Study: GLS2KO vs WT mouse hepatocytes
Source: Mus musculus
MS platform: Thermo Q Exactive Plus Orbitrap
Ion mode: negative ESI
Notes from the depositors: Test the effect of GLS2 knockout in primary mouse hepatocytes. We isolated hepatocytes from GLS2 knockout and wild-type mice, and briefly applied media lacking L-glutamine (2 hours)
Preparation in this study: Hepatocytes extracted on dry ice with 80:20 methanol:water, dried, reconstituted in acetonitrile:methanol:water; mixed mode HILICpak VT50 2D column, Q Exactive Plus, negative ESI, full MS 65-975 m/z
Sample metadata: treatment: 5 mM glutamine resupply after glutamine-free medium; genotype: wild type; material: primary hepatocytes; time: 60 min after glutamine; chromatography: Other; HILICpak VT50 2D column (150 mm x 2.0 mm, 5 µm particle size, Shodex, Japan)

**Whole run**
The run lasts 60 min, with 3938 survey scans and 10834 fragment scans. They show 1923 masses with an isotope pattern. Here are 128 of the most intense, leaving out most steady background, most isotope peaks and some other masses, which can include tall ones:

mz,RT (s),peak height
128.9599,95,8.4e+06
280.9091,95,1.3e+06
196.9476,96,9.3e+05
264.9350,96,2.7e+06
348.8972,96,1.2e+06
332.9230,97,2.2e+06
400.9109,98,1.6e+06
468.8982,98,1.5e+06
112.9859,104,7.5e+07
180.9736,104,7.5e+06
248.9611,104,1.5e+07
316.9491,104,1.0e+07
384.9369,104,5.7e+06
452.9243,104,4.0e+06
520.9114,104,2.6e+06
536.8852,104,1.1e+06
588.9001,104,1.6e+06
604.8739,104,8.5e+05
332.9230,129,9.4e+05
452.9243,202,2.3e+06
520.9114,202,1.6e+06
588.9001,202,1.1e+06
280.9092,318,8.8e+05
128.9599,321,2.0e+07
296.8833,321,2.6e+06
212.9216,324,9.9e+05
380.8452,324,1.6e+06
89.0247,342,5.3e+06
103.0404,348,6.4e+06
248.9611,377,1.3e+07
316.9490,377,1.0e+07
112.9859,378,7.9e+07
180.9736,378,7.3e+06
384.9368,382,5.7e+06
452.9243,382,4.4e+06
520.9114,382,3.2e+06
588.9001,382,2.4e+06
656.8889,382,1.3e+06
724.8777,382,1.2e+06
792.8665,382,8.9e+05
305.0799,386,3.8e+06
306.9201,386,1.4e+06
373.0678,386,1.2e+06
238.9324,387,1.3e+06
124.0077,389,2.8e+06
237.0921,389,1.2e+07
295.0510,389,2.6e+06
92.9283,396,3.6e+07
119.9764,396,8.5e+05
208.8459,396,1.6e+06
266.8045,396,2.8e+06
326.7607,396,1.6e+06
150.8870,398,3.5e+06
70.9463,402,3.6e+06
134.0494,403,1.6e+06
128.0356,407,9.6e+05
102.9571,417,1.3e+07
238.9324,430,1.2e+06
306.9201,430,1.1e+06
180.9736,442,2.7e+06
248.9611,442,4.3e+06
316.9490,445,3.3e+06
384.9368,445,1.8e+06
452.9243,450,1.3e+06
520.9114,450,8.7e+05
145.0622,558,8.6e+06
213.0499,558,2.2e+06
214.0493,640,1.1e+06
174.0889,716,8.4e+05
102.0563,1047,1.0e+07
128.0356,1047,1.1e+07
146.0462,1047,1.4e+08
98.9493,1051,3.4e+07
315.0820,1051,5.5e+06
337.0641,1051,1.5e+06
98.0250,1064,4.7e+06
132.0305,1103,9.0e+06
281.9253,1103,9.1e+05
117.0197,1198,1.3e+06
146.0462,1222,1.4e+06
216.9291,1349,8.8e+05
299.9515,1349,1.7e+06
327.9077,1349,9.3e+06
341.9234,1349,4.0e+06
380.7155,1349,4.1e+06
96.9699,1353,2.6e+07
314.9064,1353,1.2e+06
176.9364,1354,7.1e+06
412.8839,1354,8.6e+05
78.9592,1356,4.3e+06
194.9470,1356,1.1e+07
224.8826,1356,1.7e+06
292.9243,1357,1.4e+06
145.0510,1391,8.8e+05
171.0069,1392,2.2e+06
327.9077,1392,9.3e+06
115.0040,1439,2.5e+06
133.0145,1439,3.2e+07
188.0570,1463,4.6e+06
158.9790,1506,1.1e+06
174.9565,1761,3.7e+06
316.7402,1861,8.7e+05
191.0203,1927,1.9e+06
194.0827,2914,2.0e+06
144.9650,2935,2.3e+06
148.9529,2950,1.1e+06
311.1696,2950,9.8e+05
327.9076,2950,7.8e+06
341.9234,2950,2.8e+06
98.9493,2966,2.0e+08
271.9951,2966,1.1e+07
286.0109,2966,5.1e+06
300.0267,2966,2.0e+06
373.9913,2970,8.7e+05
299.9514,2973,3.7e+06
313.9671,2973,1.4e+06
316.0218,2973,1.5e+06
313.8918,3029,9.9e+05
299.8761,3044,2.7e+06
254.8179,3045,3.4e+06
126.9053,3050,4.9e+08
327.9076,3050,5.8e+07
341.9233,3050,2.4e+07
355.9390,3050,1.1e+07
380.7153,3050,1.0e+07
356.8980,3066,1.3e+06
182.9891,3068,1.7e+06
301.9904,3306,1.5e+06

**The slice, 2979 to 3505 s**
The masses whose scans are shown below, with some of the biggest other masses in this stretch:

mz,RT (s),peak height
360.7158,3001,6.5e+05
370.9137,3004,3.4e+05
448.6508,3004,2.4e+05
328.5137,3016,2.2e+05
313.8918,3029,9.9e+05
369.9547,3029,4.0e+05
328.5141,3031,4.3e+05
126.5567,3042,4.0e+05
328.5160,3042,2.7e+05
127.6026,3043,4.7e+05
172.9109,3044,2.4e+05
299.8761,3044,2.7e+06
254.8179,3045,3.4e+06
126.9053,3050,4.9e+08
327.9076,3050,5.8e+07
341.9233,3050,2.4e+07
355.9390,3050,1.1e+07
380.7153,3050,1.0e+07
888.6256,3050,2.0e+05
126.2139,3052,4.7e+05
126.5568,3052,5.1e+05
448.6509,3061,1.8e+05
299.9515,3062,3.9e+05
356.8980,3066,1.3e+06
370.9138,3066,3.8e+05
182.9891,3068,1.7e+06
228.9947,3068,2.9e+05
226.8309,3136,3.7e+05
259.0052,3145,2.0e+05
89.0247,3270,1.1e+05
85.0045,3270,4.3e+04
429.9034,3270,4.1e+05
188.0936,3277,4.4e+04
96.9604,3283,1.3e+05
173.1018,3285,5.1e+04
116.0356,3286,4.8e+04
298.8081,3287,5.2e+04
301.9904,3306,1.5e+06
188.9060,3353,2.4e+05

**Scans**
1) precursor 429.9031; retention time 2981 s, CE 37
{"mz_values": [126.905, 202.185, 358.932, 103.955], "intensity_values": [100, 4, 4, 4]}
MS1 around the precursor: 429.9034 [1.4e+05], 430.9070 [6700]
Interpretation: Reads as inorganic or metal-containing ion.

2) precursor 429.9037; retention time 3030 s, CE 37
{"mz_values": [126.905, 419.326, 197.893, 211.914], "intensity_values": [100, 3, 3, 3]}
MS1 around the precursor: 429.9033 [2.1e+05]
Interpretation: Reads as inorganic or metal-containing ion.

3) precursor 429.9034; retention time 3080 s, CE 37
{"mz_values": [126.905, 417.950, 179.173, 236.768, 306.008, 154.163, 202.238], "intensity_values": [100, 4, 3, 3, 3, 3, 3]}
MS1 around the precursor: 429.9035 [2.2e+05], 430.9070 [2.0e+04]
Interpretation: Reads as inorganic or metal-containing ion.

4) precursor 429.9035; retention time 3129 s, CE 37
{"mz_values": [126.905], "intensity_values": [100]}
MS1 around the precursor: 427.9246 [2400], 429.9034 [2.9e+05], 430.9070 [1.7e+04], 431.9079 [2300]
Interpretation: Reads as inorganic or metal-containing ion.

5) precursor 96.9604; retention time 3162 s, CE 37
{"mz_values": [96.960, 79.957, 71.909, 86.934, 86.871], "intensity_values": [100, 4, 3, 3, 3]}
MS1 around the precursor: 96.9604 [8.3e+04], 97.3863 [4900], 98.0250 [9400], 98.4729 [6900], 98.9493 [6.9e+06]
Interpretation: Reads as inorganic or metal-containing ion.

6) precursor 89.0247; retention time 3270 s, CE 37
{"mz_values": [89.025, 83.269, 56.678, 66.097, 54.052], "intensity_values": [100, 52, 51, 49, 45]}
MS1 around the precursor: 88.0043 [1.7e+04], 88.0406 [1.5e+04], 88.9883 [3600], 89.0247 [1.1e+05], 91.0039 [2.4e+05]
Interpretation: Ion formula C3H5O3-; adduct and structure open. This scan alone may not settle the call. Some main peaks are unassigned, so the spectrum may be mixed.

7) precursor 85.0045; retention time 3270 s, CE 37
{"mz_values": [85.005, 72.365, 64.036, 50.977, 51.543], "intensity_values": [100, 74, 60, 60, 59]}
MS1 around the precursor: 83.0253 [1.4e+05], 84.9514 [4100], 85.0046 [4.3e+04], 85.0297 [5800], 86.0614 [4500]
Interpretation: Ion formula C2HN2O2-; adduct and structure open. This ion alone may not settle the call. Some main peaks are unassigned, so the spectrum may be mixed.

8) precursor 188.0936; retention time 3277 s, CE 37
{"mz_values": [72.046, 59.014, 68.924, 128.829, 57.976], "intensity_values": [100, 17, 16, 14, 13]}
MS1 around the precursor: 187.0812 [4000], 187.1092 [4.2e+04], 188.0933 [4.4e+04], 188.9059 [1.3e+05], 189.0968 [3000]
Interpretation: C8H14NO4-; most likely C8H15NO4 as [M-H]-. No structure assigned.
Annotated peaks: m/z 59.014 C2H3O2- | m/z 72.046 C3H6NO-
Candidates for C8H15NO4 [M-H]-, with the chance of each: castanospermine, OC1CN2CCC(O)C2C(O)C1O (18%) | something else (82%)

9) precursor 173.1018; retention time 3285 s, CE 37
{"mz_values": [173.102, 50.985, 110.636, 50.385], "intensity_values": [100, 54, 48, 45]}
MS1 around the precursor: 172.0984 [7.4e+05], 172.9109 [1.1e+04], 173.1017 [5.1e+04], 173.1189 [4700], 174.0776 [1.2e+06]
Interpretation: Tentative composition C8H14NO3-. The selected precursor is its M+1 isotope peak.

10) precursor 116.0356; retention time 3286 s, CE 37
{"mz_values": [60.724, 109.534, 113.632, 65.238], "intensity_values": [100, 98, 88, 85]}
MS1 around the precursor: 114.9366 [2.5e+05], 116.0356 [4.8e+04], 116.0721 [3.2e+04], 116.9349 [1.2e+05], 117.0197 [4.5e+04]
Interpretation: Tentative composition C4H6NO3-. This scan alone may not settle the call. Some main peaks are unassigned, so the spectrum may be mixed.

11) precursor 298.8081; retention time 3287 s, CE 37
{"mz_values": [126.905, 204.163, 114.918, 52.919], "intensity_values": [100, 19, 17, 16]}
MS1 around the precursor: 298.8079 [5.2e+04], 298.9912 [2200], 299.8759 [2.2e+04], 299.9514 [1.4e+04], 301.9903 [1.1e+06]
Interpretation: Reads as inorganic or metal-containing ion.

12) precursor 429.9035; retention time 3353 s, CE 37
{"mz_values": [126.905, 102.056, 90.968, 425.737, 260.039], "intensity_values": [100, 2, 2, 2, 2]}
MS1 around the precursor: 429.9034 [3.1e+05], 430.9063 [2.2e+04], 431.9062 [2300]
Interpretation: Reads as inorganic or metal-containing ion.

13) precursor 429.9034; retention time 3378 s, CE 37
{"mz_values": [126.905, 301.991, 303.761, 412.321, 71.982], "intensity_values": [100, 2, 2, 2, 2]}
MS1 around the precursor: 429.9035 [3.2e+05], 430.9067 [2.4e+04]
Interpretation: Reads as inorganic or metal-containing ion.

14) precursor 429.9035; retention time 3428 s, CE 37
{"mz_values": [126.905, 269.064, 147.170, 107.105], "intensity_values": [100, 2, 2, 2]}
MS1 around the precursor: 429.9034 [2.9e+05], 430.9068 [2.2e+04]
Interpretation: Reads as inorganic or metal-containing ion.

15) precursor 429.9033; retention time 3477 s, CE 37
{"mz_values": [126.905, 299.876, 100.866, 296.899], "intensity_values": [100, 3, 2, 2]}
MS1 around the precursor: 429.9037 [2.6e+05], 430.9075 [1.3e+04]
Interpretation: Reads as inorganic or metal-containing ion.

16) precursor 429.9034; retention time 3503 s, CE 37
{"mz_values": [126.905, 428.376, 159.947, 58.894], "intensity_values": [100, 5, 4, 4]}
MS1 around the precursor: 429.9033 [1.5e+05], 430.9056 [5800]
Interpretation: Reads as inorganic or metal-containing ion.

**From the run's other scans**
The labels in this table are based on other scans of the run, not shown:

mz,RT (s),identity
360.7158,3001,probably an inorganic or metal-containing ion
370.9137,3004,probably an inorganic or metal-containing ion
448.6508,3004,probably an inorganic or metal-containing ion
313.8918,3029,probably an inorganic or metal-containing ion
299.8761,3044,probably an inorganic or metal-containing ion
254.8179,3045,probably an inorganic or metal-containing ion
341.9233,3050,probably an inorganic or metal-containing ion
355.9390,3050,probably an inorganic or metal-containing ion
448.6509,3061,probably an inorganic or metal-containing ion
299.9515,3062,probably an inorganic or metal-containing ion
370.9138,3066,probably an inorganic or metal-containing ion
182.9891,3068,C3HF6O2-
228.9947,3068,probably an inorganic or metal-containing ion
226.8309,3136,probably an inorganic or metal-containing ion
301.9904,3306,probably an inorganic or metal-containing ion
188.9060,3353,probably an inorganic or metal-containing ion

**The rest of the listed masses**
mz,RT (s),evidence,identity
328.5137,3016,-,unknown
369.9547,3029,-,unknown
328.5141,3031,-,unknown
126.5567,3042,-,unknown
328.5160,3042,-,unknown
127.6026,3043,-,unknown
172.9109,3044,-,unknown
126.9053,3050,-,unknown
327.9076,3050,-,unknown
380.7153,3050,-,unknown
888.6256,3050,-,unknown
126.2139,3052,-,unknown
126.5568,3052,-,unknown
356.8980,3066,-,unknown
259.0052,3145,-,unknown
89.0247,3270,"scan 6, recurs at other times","probably C3H5O3- (the spectrum may be mixed) (perhaps background, or a peak's tail)"
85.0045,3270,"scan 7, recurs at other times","probably C2HN2O2- (the spectrum may be mixed) (perhaps background, or a peak's tail)"
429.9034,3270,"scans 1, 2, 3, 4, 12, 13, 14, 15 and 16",probably an inorganic or metal-containing ion
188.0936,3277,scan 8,probably C8H15NO4 [M-H]-
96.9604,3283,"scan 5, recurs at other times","probably an inorganic or metal-containing ion (perhaps background, or a peak's tail)"
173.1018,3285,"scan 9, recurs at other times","perhaps an isotope peak of C8H14NO3- (perhaps background, or a peak's tail)"
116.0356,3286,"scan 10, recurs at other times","tentatively C4H6NO3- (the spectrum may be mixed) (perhaps background, or a peak's tail)"
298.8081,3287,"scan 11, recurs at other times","probably an inorganic or metal-containing ion (perhaps background, or a peak's tail)"